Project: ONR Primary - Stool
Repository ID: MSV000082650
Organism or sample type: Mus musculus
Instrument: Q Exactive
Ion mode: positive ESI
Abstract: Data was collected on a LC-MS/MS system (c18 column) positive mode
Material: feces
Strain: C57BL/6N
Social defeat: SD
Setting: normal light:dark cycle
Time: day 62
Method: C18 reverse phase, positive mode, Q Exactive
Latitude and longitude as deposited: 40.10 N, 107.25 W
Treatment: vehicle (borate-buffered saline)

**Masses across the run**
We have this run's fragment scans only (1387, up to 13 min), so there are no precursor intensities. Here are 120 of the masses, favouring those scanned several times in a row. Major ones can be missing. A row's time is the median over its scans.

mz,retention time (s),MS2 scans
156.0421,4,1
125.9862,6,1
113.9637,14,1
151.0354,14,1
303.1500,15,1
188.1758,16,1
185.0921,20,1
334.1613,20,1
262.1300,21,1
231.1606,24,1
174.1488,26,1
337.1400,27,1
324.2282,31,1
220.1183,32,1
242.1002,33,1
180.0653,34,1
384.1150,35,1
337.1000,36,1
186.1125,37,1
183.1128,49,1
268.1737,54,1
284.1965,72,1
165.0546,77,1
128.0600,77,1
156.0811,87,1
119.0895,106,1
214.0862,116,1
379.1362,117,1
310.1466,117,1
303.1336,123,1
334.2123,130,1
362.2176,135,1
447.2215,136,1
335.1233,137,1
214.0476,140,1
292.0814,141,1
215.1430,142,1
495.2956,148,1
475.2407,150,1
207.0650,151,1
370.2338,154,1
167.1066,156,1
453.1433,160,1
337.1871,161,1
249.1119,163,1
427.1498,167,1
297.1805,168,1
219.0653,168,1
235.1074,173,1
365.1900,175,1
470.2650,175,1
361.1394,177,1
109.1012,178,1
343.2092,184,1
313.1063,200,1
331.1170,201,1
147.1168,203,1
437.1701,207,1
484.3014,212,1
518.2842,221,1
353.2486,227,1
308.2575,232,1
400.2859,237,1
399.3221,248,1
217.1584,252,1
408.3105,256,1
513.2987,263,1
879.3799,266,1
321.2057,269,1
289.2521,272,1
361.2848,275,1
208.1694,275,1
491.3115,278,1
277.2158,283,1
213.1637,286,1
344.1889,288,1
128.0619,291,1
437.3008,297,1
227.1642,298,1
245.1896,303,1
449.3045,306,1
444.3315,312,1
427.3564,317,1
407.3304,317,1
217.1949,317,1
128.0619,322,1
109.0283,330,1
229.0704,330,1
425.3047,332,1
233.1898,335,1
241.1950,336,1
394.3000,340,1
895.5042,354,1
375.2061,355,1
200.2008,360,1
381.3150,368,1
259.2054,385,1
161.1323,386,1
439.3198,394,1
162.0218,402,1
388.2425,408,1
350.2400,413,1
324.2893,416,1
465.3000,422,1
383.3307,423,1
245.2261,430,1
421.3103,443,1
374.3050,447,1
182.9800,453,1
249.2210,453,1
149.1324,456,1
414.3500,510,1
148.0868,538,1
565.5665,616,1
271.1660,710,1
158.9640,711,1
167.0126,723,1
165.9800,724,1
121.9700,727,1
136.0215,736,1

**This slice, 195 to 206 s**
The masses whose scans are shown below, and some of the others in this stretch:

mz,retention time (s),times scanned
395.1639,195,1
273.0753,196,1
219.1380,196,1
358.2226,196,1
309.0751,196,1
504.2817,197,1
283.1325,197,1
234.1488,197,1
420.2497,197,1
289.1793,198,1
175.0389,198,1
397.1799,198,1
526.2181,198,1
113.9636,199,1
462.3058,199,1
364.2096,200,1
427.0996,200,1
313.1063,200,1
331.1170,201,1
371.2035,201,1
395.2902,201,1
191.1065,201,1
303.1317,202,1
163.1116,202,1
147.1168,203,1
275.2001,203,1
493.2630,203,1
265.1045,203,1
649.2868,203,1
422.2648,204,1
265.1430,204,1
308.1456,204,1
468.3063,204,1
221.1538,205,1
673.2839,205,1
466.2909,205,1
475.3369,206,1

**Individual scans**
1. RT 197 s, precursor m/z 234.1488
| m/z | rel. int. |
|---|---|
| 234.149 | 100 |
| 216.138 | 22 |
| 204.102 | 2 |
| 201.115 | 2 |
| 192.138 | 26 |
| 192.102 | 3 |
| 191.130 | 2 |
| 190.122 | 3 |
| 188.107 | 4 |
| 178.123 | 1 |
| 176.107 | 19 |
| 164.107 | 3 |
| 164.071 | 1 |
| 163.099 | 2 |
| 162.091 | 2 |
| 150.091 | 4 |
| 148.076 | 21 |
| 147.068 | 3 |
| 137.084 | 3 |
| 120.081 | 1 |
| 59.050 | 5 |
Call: The ion is C14H20NO2+. Confidence 0.97.
Assigned peaks: 59.050 C3H7O+; 120.081 C8H10N+; 137.084 C8H11NO+•; 147.068 C9H9NO+•; 148.076 C9H10NO+ (loss of C5H10O); 150.091 C9H12NO+ (loss of C5H8O); 162.091 C10H12NO+ (loss of C4H8O); 164.071 C9H10NO2+ (loss of C5H10); 164.107 C10H14NO+ (loss of C4H6O); 176.107 C11H14NO+ (loss of C3H6O); 178.123 C11H16NO+ (loss of C3H4O); 188.107 C12H14NO+ (loss of C2H6O); 190.122 C12H16NO+ (loss of C2H4O); 192.102 C11H14NO2+ (loss of C3H6); 192.138 C12H18NO+ (loss of C2H2O); 204.102 C12H14NO2+ (loss of C2H6); 216.138 C14H18NO+ (loss of H2O); 234.149 precursor

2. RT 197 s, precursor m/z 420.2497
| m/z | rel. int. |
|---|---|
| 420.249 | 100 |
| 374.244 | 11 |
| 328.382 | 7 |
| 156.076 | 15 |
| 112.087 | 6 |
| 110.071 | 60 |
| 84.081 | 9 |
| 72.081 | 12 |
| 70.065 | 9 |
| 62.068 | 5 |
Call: Losses from the precursor: CH2O2 to 374.244. Fragments with one fitting formula: 156.076 C6H10N3O2+, 112.087 C5H10N3+, 110.071 C5H8N3+, 84.081 C5H10N+, 72.081 C4H10N+, 70.065 C4H8N+. Commonly read as 110.071 (histidine immonium), 84.081 (lysine or pipecolate immonium), though other structures fit. Tentative formulas, best first: C22H34N3O5+ 0.40. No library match.

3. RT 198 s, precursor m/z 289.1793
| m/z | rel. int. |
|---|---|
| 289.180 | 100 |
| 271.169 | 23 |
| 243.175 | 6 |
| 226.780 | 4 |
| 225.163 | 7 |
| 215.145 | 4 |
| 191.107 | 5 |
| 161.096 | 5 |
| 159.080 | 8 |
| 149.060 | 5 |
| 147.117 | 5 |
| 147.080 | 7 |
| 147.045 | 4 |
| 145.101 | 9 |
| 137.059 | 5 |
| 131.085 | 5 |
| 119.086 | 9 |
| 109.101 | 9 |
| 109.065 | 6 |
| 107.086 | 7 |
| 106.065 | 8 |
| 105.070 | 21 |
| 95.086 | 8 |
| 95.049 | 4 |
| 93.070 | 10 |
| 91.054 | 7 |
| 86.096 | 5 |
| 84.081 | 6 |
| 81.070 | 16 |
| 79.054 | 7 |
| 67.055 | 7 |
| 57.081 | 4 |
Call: Formula only (level 4): ion C18H25O3+; adduct uncertain.
Assigned peaks: 67.055 C5H7+; 79.054 C6H7+; 81.070 C6H9+; 91.054 C7H7+; 93.070 C7H9+; 95.049 C6H7O+; 95.086 C7H11+; 105.070 C8H9+; 107.086 C8H11+; 109.065 C7H9O+; 109.101 C8H13+; 119.086 C9H11+; 131.085 C10H11+; 137.059 C8H9O2+; 145.101 C11H13+; 147.080 C10H11O+; 147.117 C11H15+; 149.060 C9H9O2+; 159.080 C11H11O+; 161.096 C11H13O+; 191.107 C12H15O2+ (loss of C6H10O); 243.175 C17H23O+ (loss of CH2O2); 271.169 C18H23O2+ (loss of H2O); 289.180 precursor

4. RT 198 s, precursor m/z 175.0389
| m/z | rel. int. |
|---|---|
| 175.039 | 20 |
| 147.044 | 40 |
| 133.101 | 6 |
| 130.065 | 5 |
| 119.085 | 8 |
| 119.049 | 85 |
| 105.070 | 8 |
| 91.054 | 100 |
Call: The ion is C10H7O3+. Confidence 1.00.
Assigned peaks: 91.054 C7H7+ (loss of C3O3); 119.049 C8H7O+ (loss of C2O2); 147.044 C9H7O2+ (loss of CO); 175.039 precursor

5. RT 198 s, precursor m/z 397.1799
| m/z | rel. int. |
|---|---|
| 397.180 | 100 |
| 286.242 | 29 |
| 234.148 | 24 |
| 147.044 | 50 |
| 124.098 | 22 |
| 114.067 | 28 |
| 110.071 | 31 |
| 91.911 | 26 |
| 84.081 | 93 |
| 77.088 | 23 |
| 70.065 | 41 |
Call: Fragments with one fitting formula: 110.071 C5H8N3+, 84.081 C5H10N+, 70.065 C4H8N+. Commonly read as 110.071 (histidine immonium), 84.081 (lysine or pipecolate immonium), 70.065 (proline immonium), though other structures fit. Formula: undetermined. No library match.

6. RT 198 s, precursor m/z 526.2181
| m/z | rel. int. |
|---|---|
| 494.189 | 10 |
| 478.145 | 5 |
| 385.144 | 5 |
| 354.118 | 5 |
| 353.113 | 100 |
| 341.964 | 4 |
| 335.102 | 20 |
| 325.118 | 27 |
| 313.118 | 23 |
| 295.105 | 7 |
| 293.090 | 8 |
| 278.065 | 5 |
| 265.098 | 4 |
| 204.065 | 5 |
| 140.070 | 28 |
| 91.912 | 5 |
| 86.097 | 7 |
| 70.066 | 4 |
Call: Ion formula probably C27H32N3O8+. Confidence 0.51.
Assigned peaks: 70.066 C4H8N+; 86.097 C5H12N+; 140.070 C7H10NO2+; 204.065 C11H10NO3+; 265.098 C16H13N2O2+; 278.065 C13H12NO6+; 313.118 C17H17N2O4+; 325.118 C18H17N2O4+; 335.102 C19H15N2O4+; 353.113 C19H17N2O5+; 385.144 C25H21O4+

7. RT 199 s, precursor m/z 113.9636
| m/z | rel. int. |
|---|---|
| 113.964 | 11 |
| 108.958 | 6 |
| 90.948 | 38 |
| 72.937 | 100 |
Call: Probably not a sample metabolite as such: iron adduct ion, FeC2H4NO+. Confidence 0.97.

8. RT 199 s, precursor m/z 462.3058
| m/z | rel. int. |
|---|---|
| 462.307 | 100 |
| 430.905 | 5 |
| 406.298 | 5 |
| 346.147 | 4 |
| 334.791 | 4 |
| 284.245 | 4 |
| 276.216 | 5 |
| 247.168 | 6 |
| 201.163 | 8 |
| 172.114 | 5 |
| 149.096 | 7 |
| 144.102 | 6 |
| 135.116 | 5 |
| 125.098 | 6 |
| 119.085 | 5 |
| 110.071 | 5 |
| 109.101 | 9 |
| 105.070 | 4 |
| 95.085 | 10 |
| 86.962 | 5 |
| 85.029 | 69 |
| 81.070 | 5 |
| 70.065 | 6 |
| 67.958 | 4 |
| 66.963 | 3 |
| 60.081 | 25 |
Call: Ion C23H44NO8+, likely [M+H]+ of C23H43NO8; structure open. This scan alone may not settle the call. Confidence 0.82.
Assigned peaks: 60.081 C3H10N+; 70.065 C4H8N+; 81.070 C6H9+; 85.029 C4H5O2+; 95.085 C7H11+; 105.070 C8H9+; 109.101 C8H13+; 119.085 C9H11+; 135.116 C10H15+; 144.102 C7H14NO2+; 149.096 C10H13O+; 201.163 C15H21+; 247.168 C16H23O2+; 462.307 precursor

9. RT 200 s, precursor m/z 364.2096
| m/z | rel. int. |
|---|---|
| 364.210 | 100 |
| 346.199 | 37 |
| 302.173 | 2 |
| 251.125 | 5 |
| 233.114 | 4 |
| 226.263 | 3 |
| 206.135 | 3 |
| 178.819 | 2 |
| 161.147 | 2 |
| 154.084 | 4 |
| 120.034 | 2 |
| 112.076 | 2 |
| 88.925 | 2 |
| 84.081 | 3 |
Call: Ion C18H31NNaO5+, likely [M+Na]+ of C18H31NO5; structure open. Confidence 0.77.
Assigned peaks: 84.081 C5H10N+; 112.076 C6H10NO+; 154.084 C6H13NNaO2+; 233.114 C12H18NaO3+; 251.125 C12H20NaO4+; 302.173 C16H25NNaO3+ (loss of C2H6O2); 346.199 C18H29NNaO4+ (loss of H2O); 364.210 precursor

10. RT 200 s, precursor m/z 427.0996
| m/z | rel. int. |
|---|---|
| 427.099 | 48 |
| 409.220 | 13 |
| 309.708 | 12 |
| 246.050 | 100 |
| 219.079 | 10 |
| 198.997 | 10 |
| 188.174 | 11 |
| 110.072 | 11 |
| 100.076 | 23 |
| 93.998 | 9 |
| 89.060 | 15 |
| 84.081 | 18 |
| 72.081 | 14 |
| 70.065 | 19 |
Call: Fragments with one fitting formula: 110.072 C5H8N3+, 100.076 C5H10NO+, 89.060 C4H9O2+, 84.081 C5H10N+, 72.081 C4H10N+, 70.065 C4H8N+. Commonly read as 89.060 (polyethylene glycol unit), 84.081 (lysine or pipecolate immonium), 70.065 (proline immonium), though other structures fit. Tentative formulas, best first: C18H15N6O7+ 0.20. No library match.

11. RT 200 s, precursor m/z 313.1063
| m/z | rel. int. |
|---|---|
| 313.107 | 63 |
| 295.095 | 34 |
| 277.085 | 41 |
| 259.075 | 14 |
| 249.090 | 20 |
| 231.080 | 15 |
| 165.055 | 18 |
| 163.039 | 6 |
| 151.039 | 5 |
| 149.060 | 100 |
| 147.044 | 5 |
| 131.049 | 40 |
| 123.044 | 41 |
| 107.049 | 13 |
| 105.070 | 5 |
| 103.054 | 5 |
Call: The ion is C18H17O5+. Confidence 1.00.
Assigned peaks: 103.054 C8H7+; 105.070 C8H9+; 107.049 C7H7O+; 123.044 C7H7O2+; 131.049 C9H7O+; 147.044 C9H7O2+; 149.060 C9H9O2+; 151.039 C8H7O3+; 163.039 C9H7O3+; 165.055 C9H9O3+; 231.080 C17H11O+; 249.090 C17H13O2+ (loss of CH2O2 + H2O); 259.075 C18H11O2+ (loss of 3 H2O); 277.085 C18H13O3+ (loss of 2 H2O); 313.107 precursor

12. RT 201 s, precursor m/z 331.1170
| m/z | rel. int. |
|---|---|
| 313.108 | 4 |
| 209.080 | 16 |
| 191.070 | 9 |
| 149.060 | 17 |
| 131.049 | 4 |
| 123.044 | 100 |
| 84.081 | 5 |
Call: Tentatively 3,4-bis[(3,4-dihydroxyphenyl)methyl]oxolan-2-one, O=C1OCC(Cc2ccc(O)c(O)c2)C1Cc1ccc(O)c(O)c1 or a related isomer (C18H18O6, [M+H]+). Confidence 0.52. Likely class: Furanoid lignans.
Chance of each structure for C18H18O6 [M+H]+: 3,4-bis[(3,4-dihydroxyphenyl)methyl]oxolan-2-one, O=C1OCC(Cc2ccc(O)c(O)c2)C1Cc1ccc(O)c(O)c1 (0.44); 4,4-bis[(3,4-dihydroxyphenyl)methyl]oxolan-2-one, O=C1CC(Cc2ccc(O)c(O)c2)(Cc2ccc(O)c(O)c2)CO1 (0.06); not listed (0.50)
Assigned peaks: 123.044 C7H7O2+; 131.049 C9H7O+; 149.060 C9H9O2+; 191.070 C11H11O3+; 209.080 C11H13O4+; 313.108 C18H17O5+ (loss of H2O)

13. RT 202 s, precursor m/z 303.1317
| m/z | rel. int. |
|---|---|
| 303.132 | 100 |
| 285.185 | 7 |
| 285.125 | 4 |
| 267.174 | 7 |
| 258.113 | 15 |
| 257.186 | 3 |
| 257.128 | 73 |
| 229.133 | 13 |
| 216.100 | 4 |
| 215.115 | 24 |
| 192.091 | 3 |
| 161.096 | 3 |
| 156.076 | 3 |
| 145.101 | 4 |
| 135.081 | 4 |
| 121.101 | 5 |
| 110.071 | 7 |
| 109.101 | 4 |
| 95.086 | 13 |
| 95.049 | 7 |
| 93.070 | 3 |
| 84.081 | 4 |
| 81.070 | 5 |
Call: Fragments with one fitting formula: 145.101 C11H13+, 135.081 C9H11O+, 121.101 C9H13+, 110.071 C5H8N3+, 109.101 C8H13+, 95.086 C7H11+, 95.049 C6H7O+, 84.081 C5H10N+, 81.070 C6H9+. Formula: undetermined. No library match.

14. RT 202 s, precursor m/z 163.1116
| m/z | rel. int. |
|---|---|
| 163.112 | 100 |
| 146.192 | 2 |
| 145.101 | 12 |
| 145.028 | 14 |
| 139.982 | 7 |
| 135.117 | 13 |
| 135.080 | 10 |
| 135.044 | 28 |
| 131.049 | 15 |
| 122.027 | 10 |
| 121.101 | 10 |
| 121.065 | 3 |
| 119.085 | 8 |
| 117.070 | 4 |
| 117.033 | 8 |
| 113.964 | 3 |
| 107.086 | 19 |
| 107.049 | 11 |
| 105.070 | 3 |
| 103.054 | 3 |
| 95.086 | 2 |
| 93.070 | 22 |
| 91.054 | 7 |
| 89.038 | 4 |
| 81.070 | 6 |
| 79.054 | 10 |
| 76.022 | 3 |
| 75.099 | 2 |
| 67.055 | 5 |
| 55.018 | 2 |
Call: The ion is C11H15O+. Confidence 1.00.
Assigned peaks: 55.018 C3H3O+; 67.055 C5H7+ (loss of C6H8O); 79.054 C6H7+ (loss of C5H8O); 81.070 C6H9+ (loss of C5H6O); 89.038 C7H5+ (loss of C4H10O); 91.054 C7H7+ (loss of C4H8O); 93.070 C7H9+ (loss of C4H6O); 95.086 C7H11+ (loss of C4H4O); 103.054 C8H7+ (loss of C3H8O); 105.070 C8H9+ (loss of C3H6O); 107.049 C7H7O+ (loss of C4H8); 107.086 C8H11+ (loss of C3H4O); 117.070 C9H9+ (loss of C2H6O); 119.085 C9H11+ (loss of C2H4O); 121.065 C8H9O+ (loss of C3H6); 121.101 C9H13+ (loss of C2H2O); 135.080 C9H11O+ (loss of C2H4); 135.117 C10H15+ (loss of CO); 145.101 C11H13+ (loss of H2O); 163.112 precursor

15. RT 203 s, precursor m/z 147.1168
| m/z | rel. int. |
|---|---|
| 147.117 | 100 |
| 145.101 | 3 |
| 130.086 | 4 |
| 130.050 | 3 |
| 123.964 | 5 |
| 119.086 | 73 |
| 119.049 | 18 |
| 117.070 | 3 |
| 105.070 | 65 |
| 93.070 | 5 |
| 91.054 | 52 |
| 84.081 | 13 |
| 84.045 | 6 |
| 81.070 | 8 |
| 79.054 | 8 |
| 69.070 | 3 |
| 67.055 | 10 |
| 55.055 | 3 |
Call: Losses from the precursor: C2H4 to 119.086, C3H6 to 105.070, C4H8 to 91.054, C5H8 to 79.054. Fragments with one fitting formula: 119.086 C9H11+, 105.070 C8H9+, 93.070 C7H9+, 91.054 C7H7+, 81.070 C6H9+, 79.054 C6H7+, 67.055 C5H7+. Commonly read as 91.054 (benzyl or tropylium), though other structures fit. Formula: undetermined. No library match.

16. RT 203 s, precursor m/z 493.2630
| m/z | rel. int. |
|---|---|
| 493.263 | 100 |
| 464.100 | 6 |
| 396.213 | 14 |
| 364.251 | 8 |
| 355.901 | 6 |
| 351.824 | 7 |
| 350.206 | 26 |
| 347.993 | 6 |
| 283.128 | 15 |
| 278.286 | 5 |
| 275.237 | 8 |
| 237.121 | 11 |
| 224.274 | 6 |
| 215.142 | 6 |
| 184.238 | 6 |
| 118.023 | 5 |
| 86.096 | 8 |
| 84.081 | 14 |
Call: Ion C22H38N4NaO7+, likely [M+Na]+ of C22H38N4O7; structure open. This scan alone may not settle the call. Confidence 0.92.
Assigned peaks: 84.081 C5H10N+; 86.096 C5H12N+; 215.142 C13H17N3+•; 237.121 C10H18N2NaO3+; 275.237 C19H31O+; 283.128 C13H19N2O5+; 396.213 C19H30N3O6+ (loss of C3H8NNaO); 493.263 precursor

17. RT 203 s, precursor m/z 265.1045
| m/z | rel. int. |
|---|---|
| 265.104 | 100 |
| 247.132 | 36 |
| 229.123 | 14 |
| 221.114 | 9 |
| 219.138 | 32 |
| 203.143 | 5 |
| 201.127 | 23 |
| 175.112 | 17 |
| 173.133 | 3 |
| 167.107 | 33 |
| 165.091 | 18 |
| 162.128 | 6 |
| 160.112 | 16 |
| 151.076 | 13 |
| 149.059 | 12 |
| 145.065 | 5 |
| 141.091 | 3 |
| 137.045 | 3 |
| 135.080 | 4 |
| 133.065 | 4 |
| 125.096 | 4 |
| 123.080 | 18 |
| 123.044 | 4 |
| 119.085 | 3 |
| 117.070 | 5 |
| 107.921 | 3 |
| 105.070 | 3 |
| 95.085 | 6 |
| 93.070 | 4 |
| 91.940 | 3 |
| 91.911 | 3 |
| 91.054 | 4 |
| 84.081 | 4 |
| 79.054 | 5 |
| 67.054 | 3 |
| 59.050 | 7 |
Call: Fragments with one fitting formula: 167.107 C10H15O2+, 160.112 C11H14N+, 141.091 C8H13O2+, 137.045 C5H5N4O+, 135.080 C9H11O+, 123.080 C8H11O+, 123.044 C7H7O2+, 119.085 C9H11+, 105.070 C8H9+, 95.085 C7H11+, 93.070 C7H9+, 91.054 C7H7+, 84.081 C5H10N+, 79.054 C6H7+, 67.054 C5H7+, 59.050 C3H7O+. Formula: undetermined. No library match.

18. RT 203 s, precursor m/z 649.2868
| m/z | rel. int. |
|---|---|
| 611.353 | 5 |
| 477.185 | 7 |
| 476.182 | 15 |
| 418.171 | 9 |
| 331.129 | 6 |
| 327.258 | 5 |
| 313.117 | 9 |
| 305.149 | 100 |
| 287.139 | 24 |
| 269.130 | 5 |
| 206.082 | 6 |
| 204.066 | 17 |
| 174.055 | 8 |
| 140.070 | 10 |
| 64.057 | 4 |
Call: Ion formula probably C34H41N4O9+. Confidence 0.61.
Assigned peaks: 140.070 C7H10NO2+; 174.055 C10H8NO2+; 204.066 C11H10NO3+; 206.082 C11H12NO3+; 287.139 C16H19N2O3+; 305.149 C16H21N2O4+; 331.129 C17H19N2O5+; 476.182 C26H26N3O6+

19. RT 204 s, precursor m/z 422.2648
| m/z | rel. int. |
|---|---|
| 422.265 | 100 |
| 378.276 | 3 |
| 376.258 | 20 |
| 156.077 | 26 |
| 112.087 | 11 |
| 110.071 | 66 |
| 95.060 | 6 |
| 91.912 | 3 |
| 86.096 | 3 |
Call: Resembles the [M+H]+ spectrum of *NC(Cc1cnc[nH]1)C(=O)O with * = one 13:1 alkyl chain (m/z 336.2646); the precursor differs by +C3H2O3. Likely C22H35N3O5, observed as [M+H]+. Treat the relationship as a lead only.
Assigned peaks: 95.060 C5H7N2+; 110.071 C5H8N3+; 112.087 C5H10N3+; 156.077 C6H10N3O2+; 378.276 C21H36N3O3+ (loss of CO2); 422.265 precursor

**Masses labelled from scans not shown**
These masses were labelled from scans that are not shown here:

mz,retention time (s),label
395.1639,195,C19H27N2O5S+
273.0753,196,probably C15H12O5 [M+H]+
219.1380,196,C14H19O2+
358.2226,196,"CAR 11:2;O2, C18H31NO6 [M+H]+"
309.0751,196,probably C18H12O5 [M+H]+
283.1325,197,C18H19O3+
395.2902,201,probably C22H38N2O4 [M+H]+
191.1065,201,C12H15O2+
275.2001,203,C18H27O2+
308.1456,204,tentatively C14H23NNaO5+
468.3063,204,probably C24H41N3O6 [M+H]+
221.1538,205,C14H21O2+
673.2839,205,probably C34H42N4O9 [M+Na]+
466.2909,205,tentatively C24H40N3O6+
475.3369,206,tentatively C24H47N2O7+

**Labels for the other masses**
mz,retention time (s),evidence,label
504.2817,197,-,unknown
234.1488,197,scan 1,C14H20NO2+
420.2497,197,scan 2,unknown
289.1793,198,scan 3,C18H25O3+
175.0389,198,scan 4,C10H7O3+
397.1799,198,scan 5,unknown
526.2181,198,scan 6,tentatively C27H32N3O8+
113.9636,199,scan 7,probably an iron adduct ion
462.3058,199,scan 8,probably C23H43NO8 [M+H]+
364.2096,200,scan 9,probably C18H31NO5 [M+Na]+
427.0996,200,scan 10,unknown
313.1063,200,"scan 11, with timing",probably [M+H-H2O]+ of the molecule that gives 331.1170 (C18H18O6)
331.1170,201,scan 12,"tentatively 3,4-bis[(3,4-dihydroxyphenyl)methyl]oxolan-2-one or an isomer, C18H18O6 [M+H]+"
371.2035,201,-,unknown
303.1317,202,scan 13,unknown
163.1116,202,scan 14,C11H15O+
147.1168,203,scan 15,unknown
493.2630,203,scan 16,probably C22H38N4O7 [M+Na]+
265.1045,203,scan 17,unknown
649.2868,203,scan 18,tentatively C34H41N4O9+
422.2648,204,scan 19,probably C22H35N3O5 [M+H]+
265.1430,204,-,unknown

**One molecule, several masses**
- At 201 s, 2 masses probably come from one molecule, tentatively 3,4-bis[(3,4-dihydroxyphenyl)methyl]oxolan-2-one or an isomer (C18H18O6): 331.1170 [M+H]+ and 313.1063 [M+H-H2O]+.